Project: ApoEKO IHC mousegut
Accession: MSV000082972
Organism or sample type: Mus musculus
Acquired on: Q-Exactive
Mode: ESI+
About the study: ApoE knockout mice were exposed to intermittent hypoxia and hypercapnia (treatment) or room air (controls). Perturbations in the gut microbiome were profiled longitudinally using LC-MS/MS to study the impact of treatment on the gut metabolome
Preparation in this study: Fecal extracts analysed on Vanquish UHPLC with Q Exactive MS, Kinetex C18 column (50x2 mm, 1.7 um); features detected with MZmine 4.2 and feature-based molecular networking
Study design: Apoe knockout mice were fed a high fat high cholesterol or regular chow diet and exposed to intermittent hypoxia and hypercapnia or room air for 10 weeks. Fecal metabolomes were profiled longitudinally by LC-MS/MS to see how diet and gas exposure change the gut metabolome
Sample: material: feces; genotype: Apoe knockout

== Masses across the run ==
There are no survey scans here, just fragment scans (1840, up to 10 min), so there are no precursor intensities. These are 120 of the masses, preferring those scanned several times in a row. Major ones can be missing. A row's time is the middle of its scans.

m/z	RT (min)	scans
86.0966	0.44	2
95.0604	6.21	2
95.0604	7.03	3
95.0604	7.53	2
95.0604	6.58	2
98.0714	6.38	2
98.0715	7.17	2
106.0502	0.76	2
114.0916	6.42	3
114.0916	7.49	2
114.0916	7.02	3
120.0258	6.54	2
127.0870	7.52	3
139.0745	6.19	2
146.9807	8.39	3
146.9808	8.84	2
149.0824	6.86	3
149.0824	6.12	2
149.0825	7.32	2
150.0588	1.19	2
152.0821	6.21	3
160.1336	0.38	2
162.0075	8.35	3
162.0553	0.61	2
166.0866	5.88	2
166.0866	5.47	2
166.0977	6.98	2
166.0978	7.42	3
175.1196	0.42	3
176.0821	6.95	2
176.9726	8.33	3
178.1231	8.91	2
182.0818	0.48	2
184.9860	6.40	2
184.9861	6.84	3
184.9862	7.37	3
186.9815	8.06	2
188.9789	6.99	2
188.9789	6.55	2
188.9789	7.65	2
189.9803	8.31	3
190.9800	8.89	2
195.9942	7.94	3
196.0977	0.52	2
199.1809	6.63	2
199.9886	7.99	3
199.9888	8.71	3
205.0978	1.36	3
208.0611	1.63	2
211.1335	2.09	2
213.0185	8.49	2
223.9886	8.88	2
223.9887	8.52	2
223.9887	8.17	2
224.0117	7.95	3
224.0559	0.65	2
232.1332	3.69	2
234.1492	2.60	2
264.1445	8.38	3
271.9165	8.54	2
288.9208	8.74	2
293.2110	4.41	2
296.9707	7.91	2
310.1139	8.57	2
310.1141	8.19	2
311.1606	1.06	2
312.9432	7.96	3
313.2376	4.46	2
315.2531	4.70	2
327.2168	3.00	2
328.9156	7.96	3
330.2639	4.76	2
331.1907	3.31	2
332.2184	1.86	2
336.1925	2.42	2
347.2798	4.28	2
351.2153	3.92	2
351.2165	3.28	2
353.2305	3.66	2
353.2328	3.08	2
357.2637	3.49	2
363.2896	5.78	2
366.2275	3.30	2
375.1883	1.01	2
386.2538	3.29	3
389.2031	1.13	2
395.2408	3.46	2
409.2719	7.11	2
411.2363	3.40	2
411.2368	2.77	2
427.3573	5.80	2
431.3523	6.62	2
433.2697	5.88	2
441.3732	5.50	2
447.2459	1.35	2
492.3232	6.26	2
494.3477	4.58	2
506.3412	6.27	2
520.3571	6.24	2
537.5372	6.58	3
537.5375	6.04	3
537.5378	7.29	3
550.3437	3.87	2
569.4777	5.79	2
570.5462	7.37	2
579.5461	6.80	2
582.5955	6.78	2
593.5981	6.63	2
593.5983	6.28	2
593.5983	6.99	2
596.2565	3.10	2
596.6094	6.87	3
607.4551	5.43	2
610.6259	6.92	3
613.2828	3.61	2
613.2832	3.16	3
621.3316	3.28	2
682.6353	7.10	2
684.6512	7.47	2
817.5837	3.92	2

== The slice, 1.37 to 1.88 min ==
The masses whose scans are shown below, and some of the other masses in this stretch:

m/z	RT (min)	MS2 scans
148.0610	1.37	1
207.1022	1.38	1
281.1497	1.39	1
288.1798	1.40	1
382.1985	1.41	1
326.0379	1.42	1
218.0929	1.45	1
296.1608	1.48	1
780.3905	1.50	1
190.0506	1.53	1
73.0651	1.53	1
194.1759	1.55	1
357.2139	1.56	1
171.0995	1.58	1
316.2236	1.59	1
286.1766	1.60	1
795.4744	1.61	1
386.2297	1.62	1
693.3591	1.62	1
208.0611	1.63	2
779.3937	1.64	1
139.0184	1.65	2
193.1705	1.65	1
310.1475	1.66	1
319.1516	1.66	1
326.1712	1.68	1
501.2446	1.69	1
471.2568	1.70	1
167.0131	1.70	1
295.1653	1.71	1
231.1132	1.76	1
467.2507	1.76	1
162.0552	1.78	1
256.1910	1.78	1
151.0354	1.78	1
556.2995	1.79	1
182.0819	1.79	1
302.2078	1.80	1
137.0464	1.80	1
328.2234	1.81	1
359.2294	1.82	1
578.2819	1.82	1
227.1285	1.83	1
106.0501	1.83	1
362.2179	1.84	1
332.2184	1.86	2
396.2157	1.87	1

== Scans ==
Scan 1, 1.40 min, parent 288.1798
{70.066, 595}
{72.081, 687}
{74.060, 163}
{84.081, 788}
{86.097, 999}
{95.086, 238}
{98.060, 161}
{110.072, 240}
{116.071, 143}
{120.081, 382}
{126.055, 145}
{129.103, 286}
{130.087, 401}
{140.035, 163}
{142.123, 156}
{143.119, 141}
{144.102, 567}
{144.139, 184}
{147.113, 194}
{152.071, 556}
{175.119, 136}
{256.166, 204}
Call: Neutral losses: C6H10O4 to 142.123. Fragments with one fitting formula: 144.102 C7H14NO2+, 86.097 C5H12N+, 84.081 C5H10N+, 72.081 C4H10N+, 70.066 C4H8N+. Tentative formulas, best first: C14H26NO5+, score 0.23. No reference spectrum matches.

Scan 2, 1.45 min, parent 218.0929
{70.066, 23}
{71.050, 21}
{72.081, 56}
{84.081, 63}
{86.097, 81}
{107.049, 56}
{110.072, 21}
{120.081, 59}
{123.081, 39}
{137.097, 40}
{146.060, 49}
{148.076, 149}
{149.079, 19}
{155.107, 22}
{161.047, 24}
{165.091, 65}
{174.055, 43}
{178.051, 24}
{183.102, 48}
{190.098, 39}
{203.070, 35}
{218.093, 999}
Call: Neutral losses: CO to 190.098. Tentative composition C11H12N3O2+. This spectrum alone may not be enough to confirm it.
Ranked candidates for C11H11N3O2 [M+H]+:
CN1C(=N)NC(=O)C1=Cc1ccc(O)cc1, p=0.45
something else, p=0.55

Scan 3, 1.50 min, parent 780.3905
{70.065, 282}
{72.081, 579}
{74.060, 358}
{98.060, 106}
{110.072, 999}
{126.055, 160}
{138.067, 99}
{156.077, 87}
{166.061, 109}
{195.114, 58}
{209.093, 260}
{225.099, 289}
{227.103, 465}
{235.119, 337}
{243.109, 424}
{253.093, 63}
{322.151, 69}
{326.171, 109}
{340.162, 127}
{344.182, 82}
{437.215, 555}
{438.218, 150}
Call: Tentative composition C34H54N9O12+.
Ranked candidates for C34H53N9O12 [M+H]+:
CC(=O)NC(C(=O)NC(C(=O)NC(C(=O)N1CCCC1C(=O)N1CCCC1C(=O)NC(Cc1cnc[nH]1)C(=O)NC(CO)C(=O)O)C(C)C)C(C)O)C(C)O (in silico), p=0.16
something else, p=0.84

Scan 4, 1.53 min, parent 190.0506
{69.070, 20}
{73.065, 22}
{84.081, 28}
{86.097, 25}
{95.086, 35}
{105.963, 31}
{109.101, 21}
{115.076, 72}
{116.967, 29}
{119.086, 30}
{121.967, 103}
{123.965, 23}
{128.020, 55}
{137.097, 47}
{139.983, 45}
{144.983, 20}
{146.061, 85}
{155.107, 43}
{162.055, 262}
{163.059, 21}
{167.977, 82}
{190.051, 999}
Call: Neutral losses: CO to 162.055, CO2 to 146.061. Peaks explained: 162.055 C9H8NO2+, 146.061 C9H8NO+. Likely formula C10H7NO3 ([M+H]+, ion C10H8NO3+).

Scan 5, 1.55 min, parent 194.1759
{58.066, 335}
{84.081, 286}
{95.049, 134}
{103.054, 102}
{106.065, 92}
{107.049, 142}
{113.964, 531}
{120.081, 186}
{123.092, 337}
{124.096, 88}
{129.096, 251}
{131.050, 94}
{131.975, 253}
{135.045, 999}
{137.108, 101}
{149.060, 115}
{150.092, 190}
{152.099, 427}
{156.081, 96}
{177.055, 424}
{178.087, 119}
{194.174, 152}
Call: No confident formula. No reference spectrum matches.

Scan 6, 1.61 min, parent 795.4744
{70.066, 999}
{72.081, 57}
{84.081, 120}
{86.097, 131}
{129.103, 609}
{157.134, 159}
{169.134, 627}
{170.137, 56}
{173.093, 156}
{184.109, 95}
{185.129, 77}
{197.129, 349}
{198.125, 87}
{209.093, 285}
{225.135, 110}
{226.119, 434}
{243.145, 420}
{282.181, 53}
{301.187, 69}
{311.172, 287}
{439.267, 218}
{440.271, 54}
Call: Fragments: 226.119 C10H16N3O3+, 169.134 C9H17N2O+, 129.103 C6H13N2O+, 70.066 C4H8N+. Likely formula C36H62N10O10 ([M+H]+, ion C36H63N10O10+). Class: Polypeptides.

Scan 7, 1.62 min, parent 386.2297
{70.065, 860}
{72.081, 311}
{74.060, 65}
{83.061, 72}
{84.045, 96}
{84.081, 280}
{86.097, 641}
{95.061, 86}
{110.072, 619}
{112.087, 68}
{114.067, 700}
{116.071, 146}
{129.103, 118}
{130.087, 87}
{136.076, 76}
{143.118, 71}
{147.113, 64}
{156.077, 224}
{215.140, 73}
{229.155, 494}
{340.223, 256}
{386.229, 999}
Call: Likely formula C18H31N3O6 ([M+H]+, ion C18H32N3O6+).

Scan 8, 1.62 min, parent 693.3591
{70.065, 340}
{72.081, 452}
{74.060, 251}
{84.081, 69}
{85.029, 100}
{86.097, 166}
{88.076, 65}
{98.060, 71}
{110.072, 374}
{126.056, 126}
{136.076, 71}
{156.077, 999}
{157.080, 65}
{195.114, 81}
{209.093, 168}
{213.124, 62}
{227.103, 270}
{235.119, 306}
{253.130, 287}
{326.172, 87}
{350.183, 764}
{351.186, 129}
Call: Tentative composition C31H49N8O10+.

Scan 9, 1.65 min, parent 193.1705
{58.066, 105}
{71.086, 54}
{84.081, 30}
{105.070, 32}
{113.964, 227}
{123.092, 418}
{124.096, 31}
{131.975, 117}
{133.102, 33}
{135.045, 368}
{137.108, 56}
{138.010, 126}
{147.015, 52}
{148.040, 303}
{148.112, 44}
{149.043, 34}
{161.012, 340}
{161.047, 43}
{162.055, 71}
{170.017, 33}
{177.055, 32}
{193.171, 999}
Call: Neutral losses: C2H7N to 148.112, C4H8 to 137.108. Tentative composition C12H21N2+. This spectrum alone may not be enough to confirm it.

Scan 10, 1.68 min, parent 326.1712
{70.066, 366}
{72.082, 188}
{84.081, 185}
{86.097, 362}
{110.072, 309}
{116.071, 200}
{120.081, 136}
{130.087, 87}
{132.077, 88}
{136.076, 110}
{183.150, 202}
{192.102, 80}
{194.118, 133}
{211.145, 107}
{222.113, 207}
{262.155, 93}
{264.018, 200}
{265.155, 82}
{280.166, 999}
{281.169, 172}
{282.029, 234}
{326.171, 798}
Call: Neutral losses: CH2O2 to 280.166. Assigned ions: 280.166 C14H22N3O3+, 110.072 C5H8N3+, 86.097 C5H12N+, 70.066 C4H8N+. Likely formula C15H23N3O5 ([M+H]+, ion C15H24N3O5+).

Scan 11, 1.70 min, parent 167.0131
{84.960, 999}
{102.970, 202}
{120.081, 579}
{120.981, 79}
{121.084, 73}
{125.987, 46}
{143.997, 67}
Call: Likely calcium adduct ion: CaC5H7N2O2+.

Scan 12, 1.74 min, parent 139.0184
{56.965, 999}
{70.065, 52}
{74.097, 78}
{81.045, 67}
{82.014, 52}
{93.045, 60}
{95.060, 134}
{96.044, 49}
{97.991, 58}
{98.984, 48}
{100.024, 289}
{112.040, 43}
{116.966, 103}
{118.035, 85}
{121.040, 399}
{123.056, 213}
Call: Reads as inorganic or metal-containing ion. This scan alone may not settle the call.

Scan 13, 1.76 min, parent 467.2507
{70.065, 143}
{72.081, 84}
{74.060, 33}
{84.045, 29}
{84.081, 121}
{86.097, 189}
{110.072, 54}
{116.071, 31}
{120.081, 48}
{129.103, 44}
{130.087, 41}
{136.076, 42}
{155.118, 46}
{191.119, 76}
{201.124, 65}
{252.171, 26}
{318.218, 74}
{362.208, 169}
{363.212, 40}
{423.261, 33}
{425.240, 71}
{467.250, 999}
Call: Neutral losses: C2H2O to 425.240, CO2 to 423.261. Assigned ions: 362.208 C19H28N3O4+, 191.119 C11H15N2O+, 86.097 C5H12N+, 84.081 C5H10N+, 72.081 C4H10N+, 70.065 C4H8N+. Tentative composition C22H35N4O7+.

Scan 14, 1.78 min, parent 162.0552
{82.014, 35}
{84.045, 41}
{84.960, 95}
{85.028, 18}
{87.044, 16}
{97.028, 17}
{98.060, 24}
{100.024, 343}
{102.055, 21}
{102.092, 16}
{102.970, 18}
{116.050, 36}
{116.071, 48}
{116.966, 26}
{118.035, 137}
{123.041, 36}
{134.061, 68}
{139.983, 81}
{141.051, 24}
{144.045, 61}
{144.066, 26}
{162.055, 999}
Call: Neutral losses: H2O to 144.045, CO to 134.061, CH2O2 to 116.050. Assigned product ions: 144.045 C9H6NO+, 134.061 C8H8NO+, 116.050 C8H6N+. Likely formula C9H7NO2 ([M+H]+, ion C9H8NO2+).

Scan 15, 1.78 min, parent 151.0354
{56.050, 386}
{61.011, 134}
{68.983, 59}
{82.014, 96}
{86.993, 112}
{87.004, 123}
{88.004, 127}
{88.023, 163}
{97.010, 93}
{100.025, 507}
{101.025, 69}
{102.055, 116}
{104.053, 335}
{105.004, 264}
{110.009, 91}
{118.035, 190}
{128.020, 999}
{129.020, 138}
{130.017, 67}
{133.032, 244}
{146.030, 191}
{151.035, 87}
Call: Likely magnesium adduct ion: MgC5H7N2O2+. This scan alone may not settle the call.

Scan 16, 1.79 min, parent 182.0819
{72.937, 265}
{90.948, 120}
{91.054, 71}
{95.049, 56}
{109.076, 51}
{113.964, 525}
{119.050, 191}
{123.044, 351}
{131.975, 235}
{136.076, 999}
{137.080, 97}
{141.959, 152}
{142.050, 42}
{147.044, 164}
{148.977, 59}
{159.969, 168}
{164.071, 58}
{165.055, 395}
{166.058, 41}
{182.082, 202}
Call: Neutral losses: NH3 to 165.055, H2O + NH3 to 147.044, CH2O2 to 136.076. Assigned ions: 165.055 C9H9O3+, 136.076 C8H10NO+. Likely Tyrosine, NC(Cc1ccc(O)cc1)C(=O)O or a close isomer (C9H11NO3, [M+H]+). Class: Carboxylic acids and derivatives.
Ranked candidates for C9H11NO3 [M+H]+:
Tyrosine, NC(Cc1ccc(O)cc1)C(=O)O, p=0.46
something else, p=0.54

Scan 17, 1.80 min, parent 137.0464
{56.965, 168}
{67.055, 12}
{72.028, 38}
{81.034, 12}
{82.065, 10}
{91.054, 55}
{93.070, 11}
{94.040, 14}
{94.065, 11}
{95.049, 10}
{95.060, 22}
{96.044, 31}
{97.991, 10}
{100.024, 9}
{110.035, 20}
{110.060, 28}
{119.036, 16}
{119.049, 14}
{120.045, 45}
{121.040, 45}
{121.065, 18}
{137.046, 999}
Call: Neutral losses: HCN to 110.035. Fragments: 119.036 C5H3N4+, 110.035 C4H4N3O+, 94.040 C4H4N3+. Tentative composition C5H5N4O+.

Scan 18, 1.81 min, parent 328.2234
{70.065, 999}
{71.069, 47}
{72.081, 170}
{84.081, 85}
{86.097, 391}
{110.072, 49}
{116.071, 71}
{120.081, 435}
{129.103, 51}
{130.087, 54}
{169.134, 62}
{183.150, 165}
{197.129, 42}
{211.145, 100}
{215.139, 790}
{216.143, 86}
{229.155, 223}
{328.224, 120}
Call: Peaks explained: 229.155 C11H21N2O3+, 215.139 C10H19N2O3+, 120.081 C8H10N+, 86.097 C5H12N+, 72.081 C4H10N+, 70.065 C4H8N+. Likely formula C16H29N3O4 ([M+H]+, ion C16H30N3O4+).
Ranked candidates for C16H29N3O4 [M+H]+:
Ile-Pro-Val, CCC(C)C(N)C(=O)N1CCCC1C(=O)NC(C(=O)O)C(C)C, p=0.28
Leu-Pro-Val, CC(C)CC(N)C(=O)N1CCCC1C(=O)NC(C(=O)O)C(C)C, p=0.10
CCC(C)C(NC(=O)C1CCCN1C(=O)C(N)C(C)C)C(=O)O, p=0.03
something else, p=0.59

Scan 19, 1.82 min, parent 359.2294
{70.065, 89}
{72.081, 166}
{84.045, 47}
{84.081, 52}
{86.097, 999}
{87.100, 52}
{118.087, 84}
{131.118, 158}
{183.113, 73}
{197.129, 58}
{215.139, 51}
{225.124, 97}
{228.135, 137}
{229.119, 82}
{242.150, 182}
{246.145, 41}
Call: Assigned product ions: 242.150 C11H20N3O3+, 228.135 C10H18N3O3+, 225.124 C11H17N2O3+, 131.118 C6H15N2O+, 86.097 C5H12N+, 72.081 C4H10N+. [M+H]+ of C16H30N4O5; a weak lead is Ile-Gln-Val, CCC(C)C(N)C(=O)NC(CCC(N)=O)C(=O)NC(C(=O)O)C(C)C or something close to it. Class: Carboxylic acids and derivatives.
Ranked candidates for C16H30N4O5 [M+H]+:
Ile-Gln-Val, CCC(C)C(N)C(=O)NC(CCC(N)=O)C(=O)NC(C(=O)O)C(C)C, p=0.38
Leu-Gln-Val, CC(C)CC(N)C(=O)NC(CCC(N)=O)C(=O)NC(C(=O)O)C(C)C, p=0.11
something else, p=0.51

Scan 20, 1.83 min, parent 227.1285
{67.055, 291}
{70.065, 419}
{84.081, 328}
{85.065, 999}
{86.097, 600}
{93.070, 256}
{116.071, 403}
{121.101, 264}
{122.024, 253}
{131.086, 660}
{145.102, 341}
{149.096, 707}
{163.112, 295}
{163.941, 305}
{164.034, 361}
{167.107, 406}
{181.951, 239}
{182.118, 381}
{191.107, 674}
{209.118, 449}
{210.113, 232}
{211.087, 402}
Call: Neutral losses: H2O to 209.118, 2 H2O to 191.107, C2H4O2 to 167.107, CH2O2 + H2O to 163.112. Fragments with one fitting formula: 149.096 C10H13O+, 86.097 C5H12N+, 85.065 C5H9O+, 84.081 C5H10N+, 70.065 C4H8N+. No confident formula. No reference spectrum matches.

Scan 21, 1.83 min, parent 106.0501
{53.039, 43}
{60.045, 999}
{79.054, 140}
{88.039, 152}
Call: Neutral losses: H2O to 88.039, CH2O2 to 60.045. Fragment formulas: 88.039 C3H6NO2+, 60.045 C2H6NO+. Likely SERINE, NC(CO)C(=O)O (C3H7NO3, [M+H]+). Class: Carboxylic acids and derivatives.
Ranked candidates for C3H7NO3 [M+H]+:
SERINE, NC(CO)C(=O)O, p=0.84
something else, p=0.16

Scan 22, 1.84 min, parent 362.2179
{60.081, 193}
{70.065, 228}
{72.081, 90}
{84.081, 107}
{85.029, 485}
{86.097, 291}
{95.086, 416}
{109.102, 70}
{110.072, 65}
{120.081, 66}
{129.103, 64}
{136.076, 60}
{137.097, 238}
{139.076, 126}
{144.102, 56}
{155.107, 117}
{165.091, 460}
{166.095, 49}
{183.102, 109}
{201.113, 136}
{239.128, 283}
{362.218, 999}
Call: Peaks explained: 165.091 C10H13O2+, 85.029 C4H5O2+. Probably CAR 10:1;O3, C17H31NO7, as [M+H]+.

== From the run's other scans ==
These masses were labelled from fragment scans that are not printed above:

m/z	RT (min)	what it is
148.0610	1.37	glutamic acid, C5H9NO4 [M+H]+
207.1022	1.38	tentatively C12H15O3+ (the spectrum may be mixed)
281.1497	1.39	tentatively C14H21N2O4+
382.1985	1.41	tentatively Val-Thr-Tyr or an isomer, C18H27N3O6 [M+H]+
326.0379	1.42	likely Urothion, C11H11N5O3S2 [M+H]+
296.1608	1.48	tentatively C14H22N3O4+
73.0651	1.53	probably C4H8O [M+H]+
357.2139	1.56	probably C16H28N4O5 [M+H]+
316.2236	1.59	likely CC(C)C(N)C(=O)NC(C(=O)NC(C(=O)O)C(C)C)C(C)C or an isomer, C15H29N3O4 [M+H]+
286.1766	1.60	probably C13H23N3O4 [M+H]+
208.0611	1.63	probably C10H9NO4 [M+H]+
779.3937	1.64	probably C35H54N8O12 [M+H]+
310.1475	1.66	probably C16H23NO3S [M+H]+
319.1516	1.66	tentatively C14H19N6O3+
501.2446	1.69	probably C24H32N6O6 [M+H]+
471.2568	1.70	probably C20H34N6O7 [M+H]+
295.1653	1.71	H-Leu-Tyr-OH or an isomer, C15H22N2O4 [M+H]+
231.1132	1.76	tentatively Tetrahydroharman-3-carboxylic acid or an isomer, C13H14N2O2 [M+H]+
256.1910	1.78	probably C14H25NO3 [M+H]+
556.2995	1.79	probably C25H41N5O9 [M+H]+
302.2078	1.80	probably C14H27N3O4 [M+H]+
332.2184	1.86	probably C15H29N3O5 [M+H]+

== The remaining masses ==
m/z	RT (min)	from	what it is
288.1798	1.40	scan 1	unlabelled
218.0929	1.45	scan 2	tentatively C11H12N3O2+
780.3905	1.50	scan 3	tentatively C34H54N9O12+
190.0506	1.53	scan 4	probably C10H7NO3 [M+H]+
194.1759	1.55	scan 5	unlabelled
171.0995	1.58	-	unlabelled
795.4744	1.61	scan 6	probably C36H62N10O10 [M+H]+
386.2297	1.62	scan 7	probably C18H31N3O6 [M+H]+
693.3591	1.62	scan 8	tentatively C31H49N8O10+
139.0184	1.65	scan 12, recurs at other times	probably an inorganic or metal-containing ion (perhaps background, or a peak's tail)
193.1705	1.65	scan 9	tentatively C12H21N2+
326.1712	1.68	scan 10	probably C15H23N3O5 [M+H]+
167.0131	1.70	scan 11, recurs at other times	probably a calcium adduct ion (perhaps background, or a peak's tail)
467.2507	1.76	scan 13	tentatively C22H35N4O7+
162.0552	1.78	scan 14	probably C9H7NO2 [M+H]+
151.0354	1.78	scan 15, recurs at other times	probably a magnesium adduct ion (perhaps background, or a peak's tail)
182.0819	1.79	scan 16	likely Tyrosine or an isomer, C9H11NO3 [M+H]+
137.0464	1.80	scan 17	tentatively C5H5N4O+
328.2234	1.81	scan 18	probably C16H29N3O4 [M+H]+
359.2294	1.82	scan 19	tentatively Ile-Gln-Val or an isomer, C16H30N4O5 [M+H]+
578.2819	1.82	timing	probably [M+Na]+ of the molecule that gives 556.2995 (C25H41N5O9)
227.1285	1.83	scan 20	unlabelled
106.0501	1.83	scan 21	likely SERINE, C3H7NO3 [M+H]+
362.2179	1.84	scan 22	likely CAR 10:1;O3, C17H31NO7 [M+H]+
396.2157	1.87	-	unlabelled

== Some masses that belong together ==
- At 1.79 min, 2 masses probably come from one molecule, C25H41N5O9: 556.2995 [M+H]+ and 578.2819 [M+Na]+.